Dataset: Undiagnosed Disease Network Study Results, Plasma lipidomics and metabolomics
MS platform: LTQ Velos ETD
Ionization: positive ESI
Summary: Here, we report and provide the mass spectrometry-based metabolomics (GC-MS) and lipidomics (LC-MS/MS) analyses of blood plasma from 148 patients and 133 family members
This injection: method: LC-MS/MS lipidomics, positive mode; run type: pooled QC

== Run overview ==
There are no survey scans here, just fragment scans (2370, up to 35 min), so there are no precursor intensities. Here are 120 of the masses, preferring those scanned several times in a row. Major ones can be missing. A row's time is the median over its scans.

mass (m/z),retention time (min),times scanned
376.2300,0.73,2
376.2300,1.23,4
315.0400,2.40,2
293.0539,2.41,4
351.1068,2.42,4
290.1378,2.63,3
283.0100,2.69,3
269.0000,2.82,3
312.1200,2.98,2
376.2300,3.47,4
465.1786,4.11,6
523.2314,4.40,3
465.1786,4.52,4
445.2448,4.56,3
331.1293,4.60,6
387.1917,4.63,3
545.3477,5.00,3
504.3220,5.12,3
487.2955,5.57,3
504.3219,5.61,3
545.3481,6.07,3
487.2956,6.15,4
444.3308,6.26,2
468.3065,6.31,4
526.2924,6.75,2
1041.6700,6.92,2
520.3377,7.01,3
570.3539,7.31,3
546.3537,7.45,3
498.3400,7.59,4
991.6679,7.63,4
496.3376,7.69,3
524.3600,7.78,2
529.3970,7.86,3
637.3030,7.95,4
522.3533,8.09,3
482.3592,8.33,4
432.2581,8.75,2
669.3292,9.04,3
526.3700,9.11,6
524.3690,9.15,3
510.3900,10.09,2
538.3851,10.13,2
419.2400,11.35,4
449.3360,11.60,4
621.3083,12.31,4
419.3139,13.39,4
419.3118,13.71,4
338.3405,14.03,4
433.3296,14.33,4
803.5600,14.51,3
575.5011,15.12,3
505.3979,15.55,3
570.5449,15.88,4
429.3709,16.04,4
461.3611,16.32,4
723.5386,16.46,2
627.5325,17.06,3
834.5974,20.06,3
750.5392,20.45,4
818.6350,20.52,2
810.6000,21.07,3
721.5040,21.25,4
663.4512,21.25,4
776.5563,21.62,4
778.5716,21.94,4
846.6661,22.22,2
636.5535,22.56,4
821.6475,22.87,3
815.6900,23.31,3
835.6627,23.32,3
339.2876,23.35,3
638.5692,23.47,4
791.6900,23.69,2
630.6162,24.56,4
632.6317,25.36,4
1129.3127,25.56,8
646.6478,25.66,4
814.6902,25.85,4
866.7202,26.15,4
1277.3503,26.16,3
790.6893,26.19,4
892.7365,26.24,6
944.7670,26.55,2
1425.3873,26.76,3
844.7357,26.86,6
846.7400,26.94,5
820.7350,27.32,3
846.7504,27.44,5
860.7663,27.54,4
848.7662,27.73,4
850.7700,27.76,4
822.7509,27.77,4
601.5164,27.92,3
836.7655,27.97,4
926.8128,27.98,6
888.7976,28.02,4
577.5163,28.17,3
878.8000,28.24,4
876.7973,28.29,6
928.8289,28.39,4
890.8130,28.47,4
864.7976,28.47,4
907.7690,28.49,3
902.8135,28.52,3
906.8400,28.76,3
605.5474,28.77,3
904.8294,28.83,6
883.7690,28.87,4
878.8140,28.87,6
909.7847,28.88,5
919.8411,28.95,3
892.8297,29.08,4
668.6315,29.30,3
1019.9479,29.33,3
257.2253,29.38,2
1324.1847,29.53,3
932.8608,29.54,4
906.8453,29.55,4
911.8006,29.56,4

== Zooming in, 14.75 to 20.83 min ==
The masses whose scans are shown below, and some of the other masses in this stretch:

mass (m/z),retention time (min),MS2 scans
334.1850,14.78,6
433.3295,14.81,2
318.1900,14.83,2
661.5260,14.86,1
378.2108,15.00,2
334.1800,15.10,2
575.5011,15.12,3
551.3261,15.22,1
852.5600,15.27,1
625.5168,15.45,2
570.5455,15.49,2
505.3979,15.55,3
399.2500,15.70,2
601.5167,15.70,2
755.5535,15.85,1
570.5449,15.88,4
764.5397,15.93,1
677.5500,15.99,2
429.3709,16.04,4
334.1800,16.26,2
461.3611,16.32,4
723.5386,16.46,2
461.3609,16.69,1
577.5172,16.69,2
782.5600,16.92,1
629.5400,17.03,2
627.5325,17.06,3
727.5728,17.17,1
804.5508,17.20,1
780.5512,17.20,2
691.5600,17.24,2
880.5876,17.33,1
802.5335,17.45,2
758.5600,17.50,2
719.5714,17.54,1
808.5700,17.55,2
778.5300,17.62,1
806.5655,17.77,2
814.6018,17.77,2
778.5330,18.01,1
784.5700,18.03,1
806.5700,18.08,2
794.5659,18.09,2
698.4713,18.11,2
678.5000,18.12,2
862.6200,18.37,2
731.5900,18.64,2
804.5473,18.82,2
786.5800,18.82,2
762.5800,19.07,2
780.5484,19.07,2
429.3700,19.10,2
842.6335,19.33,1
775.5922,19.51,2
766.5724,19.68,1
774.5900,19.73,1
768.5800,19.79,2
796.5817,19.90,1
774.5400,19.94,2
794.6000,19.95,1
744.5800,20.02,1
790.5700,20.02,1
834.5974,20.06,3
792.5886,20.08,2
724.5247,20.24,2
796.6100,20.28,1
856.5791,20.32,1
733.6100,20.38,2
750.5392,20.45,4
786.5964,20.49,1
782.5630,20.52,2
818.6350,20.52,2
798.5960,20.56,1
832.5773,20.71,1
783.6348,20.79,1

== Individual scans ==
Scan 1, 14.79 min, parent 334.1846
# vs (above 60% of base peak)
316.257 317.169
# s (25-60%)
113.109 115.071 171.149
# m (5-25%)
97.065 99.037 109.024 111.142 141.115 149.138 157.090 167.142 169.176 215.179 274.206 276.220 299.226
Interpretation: Small ions: 171.149 C9H19N2O+, 97.065 C6H9O+.

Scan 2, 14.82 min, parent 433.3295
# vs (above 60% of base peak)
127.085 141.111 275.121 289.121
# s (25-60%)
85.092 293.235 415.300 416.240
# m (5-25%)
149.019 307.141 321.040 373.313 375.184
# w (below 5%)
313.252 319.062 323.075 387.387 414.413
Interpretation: Ion formula probably C27H45O4+. A better scan would help confirm this. Much of the strong signal is not assigned to this ion.

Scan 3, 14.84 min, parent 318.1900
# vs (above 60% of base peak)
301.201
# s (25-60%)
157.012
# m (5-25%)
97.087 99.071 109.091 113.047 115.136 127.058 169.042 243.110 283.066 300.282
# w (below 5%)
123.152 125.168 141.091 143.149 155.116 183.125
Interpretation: Ion formula C15H28NO6+; adduct and structure open. A better scan would help confirm this. Much of the strong signal is not assigned to this ion.

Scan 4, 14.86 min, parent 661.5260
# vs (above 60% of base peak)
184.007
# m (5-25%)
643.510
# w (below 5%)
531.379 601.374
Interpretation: Ion formula probably C36H74N2O6P+. A better scan would help confirm this.

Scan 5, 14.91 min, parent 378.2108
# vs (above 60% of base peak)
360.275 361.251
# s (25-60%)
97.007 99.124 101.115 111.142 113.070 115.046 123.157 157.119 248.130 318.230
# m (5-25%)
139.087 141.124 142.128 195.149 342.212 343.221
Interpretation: Small ions: 113.070 C5H9N2O+.

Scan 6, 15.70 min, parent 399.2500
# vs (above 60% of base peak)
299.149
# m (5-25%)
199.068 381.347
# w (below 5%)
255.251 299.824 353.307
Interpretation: Ion formula C18H40O7P+; adduct and structure open. A better scan would help confirm this. Much of the strong signal is not assigned to this ion.

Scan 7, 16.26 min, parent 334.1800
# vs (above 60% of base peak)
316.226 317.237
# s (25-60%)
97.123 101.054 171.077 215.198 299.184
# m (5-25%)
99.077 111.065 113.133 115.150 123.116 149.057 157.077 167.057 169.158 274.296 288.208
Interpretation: Small ions: 169.158 C11H21O+, 123.116 C9H15+, 113.133 C8H17+.

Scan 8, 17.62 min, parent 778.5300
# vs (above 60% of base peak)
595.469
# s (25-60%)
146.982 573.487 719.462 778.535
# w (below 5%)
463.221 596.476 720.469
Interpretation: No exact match. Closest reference: PC 34:1 ([M+Na]+ 782.5670), shifted by -4.0313 (-H4). So [M+Na]+ of C42H78NO8P. Reads as four fewer hydrogens (two more double bonds or rings).
Fragment ions:
m/z 778.535 C42H78NNaO8P+ precursor
m/z 146.982 C2H5NaO4P+

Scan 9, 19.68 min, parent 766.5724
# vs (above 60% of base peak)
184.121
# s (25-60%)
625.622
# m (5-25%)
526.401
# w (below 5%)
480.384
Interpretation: Ion formula probably C44H81NO7P+. A better scan would help confirm this. Much of the strong signal is not assigned to this ion.

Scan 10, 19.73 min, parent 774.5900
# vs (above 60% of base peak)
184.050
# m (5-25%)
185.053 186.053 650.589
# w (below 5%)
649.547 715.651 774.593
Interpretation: Ion formula probably C43H83NO8P+. The selected precursor is its M+2 isotope peak. (p = 0.84)

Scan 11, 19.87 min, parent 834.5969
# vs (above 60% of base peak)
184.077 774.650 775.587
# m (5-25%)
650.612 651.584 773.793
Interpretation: [M+H]+ of PC 40:6, C48H84NO8P.

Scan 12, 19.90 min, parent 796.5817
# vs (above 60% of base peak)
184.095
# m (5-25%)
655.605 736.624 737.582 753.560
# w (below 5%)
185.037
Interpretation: Ion formula probably C45H83NO8P+. A better scan would help confirm this.

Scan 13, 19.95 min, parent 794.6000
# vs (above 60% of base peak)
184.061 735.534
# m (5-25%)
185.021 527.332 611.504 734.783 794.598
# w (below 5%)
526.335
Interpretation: Ion formula probably C46H85NO7P+. A better scan would help confirm this.

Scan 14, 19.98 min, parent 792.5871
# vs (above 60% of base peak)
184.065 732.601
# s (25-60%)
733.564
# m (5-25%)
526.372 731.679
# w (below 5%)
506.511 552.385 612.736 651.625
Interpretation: Probably PC 38:4, C46H84NO8P, as [M+H-H2O]+. (p = 0.79)

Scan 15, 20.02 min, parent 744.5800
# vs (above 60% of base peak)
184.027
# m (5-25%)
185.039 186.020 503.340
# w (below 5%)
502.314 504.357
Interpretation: Ion formula probably C42H81NO7P+. The selected precursor is its M+2 isotope peak. (p = 0.55)

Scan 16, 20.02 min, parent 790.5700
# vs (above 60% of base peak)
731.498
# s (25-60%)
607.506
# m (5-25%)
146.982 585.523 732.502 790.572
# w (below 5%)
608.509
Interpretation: Ion C44H82NNaO7P+, likely [M+Na]+ of C44H82NO7P; structure open. (p = 0.77). Likely class: Glycerophospholipids.
Fragment ions:
m/z 790.572 C44H82NNaO7P+ precursor
m/z 731.498 C41H73NaO7P+ (loss of C3H9N)
m/z 585.523 C39H69O3+
m/z 146.982 C2H5NaO4P+

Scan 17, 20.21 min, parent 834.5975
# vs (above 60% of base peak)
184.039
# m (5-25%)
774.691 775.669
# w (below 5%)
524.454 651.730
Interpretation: Ion C48H85NO8P+, likely [M+H]+ of C48H84NO8P; structure open. (p = 0.79). Likely class: Glycerophospholipids. A better scan would help confirm this.
Fragment ions:
m/z 184.039 C11H6NO2+

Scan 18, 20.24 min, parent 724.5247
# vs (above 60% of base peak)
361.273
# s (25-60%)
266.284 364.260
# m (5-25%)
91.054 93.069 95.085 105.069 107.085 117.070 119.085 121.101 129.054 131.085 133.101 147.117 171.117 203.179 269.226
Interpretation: Ion formula C41H75NO7P+; adduct and structure open. (p = 1.00). Likely class: Glycerophospholipids.
Fragment ions:
m/z 364.260 C18H39NO4P+
m/z 361.273 C23H37O3+
m/z 269.226 C20H29+
m/z 266.284 C18H36N+
m/z 203.179 C15H23+
m/z 171.117 C13H15+
m/z 147.117 C11H15+
m/z 133.101 C10H13+
m/z 131.085 C10H11+
m/z 129.054 C6H9O3+
m/z 121.101 C9H13+
m/z 119.085 C9H11+
m/z 117.070 C9H9+
m/z 107.085 C8H11+
m/z 105.069 C8H9+
m/z 95.085 C7H11+
m/z 93.069 C7H9+
m/z 91.054 C7H7+

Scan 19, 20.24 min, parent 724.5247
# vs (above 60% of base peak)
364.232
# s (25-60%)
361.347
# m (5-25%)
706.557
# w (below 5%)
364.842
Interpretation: Ion formula probably C41H75NO7P+. A better scan would help confirm this.

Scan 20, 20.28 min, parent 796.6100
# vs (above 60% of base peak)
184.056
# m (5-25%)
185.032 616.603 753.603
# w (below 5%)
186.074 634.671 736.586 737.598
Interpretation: Ion formula probably C46H85NO7P+. The selected precursor is its M+2 isotope peak.

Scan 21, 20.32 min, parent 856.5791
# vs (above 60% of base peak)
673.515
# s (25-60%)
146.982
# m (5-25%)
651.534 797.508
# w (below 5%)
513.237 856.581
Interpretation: A weak lead: PC 40:6, C48H84NO8P, [M+Na]+. (p = 0.61).
Fragment ions:
m/z 856.581 C48H84NNaO8P+ precursor
m/z 797.508 C45H75NaO8P+ (loss of C3H9N)
m/z 651.534 C43H71O4+
m/z 146.982 C2H5NaO4P+

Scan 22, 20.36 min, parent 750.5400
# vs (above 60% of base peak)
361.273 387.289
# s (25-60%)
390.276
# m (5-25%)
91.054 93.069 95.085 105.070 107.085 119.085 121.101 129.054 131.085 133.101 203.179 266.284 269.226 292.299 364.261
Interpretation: Ion formula C43H77NO7P+; adduct and structure open. (p = 1.00). Likely class: Glycerophospholipids.
Fragment ions:
m/z 390.276 C20H41NO4P+
m/z 387.289 C25H39O3+
m/z 364.261 C18H39NO4P+
m/z 361.273 C23H37O3+
m/z 292.299 C20H38N+
m/z 269.226 C20H29+
m/z 266.284 C18H36N+
m/z 203.179 C15H23+
m/z 133.101 C10H13+
m/z 131.085 C10H11+
m/z 129.054 C6H9O3+
m/z 121.101 C9H13+
m/z 119.085 C9H11+
m/z 107.085 C8H11+
m/z 105.070 C8H9+
m/z 95.085 C7H11+
m/z 93.069 C7H9+
m/z 91.054 C7H7+

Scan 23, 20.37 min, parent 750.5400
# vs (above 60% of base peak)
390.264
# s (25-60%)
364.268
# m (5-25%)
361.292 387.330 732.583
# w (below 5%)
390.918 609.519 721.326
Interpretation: Ion formula probably C43H77NO7P+.

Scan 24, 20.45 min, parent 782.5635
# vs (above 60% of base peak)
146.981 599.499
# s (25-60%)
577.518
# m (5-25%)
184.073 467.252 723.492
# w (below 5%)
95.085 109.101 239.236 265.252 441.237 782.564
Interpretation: [M+Na]+ of PC 34:1, C42H82NO8P. (p = 0.97).
Fragment ions:
m/z 782.564 C42H82NNaO8P+ precursor
m/z 723.492 C39H73NaO8P+ (loss of C3H9N)
m/z 577.518 C37H69O4+
m/z 467.252 C23H41NaO6P+
m/z 146.981 C2H5NaO4P+

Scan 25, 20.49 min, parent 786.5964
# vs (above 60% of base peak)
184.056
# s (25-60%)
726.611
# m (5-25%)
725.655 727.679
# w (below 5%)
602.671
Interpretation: Ion formula probably C44H85NO8P+. Much of the strong signal is not assigned to this ion.

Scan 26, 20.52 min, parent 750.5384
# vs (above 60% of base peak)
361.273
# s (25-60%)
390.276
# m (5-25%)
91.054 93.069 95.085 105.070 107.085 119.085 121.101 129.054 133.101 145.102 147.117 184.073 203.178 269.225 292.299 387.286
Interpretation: Ion formula C43H77NO7P+; adduct and structure open. (p = 1.00). Likely class: Glycerophospholipids.
Fragment ions:
m/z 390.276 C20H41NO4P+
m/z 361.273 C23H37O3+
m/z 292.299 C20H38N+
m/z 269.225 C20H29+
m/z 203.178 C15H23+
m/z 184.073 C5H15NO4P+
m/z 147.117 C11H15+
m/z 133.101 C10H13+
m/z 129.054 C6H9O3+
m/z 121.101 C9H13+
m/z 119.085 C9H11+
m/z 107.085 C8H11+
m/z 105.070 C8H9+
m/z 95.085 C7H11+
m/z 93.069 C7H9+
m/z 91.054 C7H7+

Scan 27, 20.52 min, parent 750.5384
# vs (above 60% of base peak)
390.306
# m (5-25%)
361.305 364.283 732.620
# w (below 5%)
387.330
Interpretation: Ion formula probably C43H77NO7P+. A better scan would help confirm this.

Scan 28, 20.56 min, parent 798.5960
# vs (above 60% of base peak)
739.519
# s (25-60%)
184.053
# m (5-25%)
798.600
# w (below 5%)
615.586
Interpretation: Ion formula probably C45H85NO8P+. A better scan would help confirm this.

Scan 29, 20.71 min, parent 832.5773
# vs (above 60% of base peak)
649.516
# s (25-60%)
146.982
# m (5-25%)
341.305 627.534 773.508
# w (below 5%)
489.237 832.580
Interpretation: A weak lead: PC 38:4, C46H84NO8P, [M+Na]+. (p = 0.50).
Fragment ions:
m/z 832.580 C46H84NNaO8P+ precursor
m/z 773.508 C43H75NaO8P+ (loss of C3H9N)
m/z 627.534 C41H71O4+
m/z 489.237 C25H39NaO6P+
m/z 341.305 C21H41O3+
m/z 146.982 C2H5NaO4P+

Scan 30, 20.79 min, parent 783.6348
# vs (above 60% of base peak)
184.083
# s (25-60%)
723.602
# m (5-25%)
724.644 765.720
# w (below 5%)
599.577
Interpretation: Probably SM 40:3;O2, C45H87N2O6P, as [M+H]+. A better scan would help confirm this. (p = 0.86).
Fragment ions:
m/z 723.602 C44H84O5P+ (loss of CH4N2O)
m/z 184.083 C8H12N2O3+•

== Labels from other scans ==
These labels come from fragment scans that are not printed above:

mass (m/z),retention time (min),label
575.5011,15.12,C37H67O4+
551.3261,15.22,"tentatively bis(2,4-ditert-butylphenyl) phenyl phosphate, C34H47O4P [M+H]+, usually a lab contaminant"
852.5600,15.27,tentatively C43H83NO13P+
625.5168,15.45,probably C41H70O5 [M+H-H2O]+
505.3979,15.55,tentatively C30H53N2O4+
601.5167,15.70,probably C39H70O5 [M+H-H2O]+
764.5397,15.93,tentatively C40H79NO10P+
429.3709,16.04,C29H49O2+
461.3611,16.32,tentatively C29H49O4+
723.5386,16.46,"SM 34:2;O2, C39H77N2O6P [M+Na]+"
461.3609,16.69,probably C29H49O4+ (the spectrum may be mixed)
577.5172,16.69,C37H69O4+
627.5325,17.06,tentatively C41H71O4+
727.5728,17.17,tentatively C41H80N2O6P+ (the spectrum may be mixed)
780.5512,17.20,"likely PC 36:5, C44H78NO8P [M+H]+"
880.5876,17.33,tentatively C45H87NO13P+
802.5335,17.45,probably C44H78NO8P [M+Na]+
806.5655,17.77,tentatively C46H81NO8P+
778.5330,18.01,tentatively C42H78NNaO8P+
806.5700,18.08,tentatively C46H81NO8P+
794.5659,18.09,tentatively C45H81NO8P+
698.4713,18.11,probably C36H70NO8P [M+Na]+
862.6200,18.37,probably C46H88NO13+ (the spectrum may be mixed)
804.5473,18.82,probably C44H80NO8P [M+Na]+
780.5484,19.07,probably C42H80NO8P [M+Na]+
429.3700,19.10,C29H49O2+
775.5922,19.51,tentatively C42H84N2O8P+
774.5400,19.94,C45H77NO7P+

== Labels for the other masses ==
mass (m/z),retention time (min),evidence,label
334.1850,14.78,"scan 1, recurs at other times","unlabelled (perhaps background, or a peak's tail)"
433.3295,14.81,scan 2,tentatively C27H45O4+ (the spectrum may be mixed)
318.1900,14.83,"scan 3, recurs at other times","probably C15H28NO6+ (the spectrum may be mixed) (perhaps background, or a peak's tail)"
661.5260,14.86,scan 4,tentatively C36H74N2O6P+
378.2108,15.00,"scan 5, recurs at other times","unlabelled (perhaps background, or a peak's tail)"
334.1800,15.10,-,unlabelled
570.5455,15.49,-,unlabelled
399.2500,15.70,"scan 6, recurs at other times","probably C18H40O7P+ (the spectrum may be mixed) (perhaps background, or a peak's tail)"
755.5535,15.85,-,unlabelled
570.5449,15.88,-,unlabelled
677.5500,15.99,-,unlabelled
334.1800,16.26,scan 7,unlabelled
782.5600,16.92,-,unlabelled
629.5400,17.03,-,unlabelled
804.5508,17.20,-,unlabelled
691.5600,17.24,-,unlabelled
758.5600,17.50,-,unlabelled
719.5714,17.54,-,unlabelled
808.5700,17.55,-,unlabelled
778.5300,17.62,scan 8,probably C42H78NO8P [M+Na]+
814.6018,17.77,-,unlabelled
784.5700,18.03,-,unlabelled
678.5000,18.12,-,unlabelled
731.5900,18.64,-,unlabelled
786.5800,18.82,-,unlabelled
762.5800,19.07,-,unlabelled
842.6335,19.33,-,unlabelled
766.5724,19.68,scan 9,tentatively C44H81NO7P+ (the spectrum may be mixed)
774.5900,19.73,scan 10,perhaps an isotope peak of C43H83NO8P+
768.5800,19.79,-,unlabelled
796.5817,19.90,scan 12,tentatively C45H83NO8P+
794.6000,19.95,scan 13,tentatively C46H85NO7P+
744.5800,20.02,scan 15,perhaps an isotope peak of C42H81NO7P+
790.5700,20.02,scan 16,probably C44H82NO7P [M+Na]+
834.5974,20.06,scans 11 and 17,"likely PC 40:6, C48H84NO8P [M+H]+"
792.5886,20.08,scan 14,"likely PC 38:4, C46H84NO8P [M+H-H2O]+"
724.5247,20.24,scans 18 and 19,C41H75NO7P+
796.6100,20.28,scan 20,perhaps an isotope peak of C46H85NO7P+
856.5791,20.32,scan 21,"tentatively PC 40:6, C48H84NO8P [M+Na]+"
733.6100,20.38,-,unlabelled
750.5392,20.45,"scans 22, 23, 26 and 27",C43H77NO7P+
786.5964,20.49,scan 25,tentatively C44H85NO8P+ (the spectrum may be mixed)
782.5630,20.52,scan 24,"PC 34:1, C42H82NO8P [M+Na]+"
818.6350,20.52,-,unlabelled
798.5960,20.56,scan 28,tentatively C45H85NO8P+
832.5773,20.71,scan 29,"tentatively PC 38:4, C46H84NO8P [M+Na]+"
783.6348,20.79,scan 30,"likely SM 40:3;O2, C45H87N2O6P [M+H]+"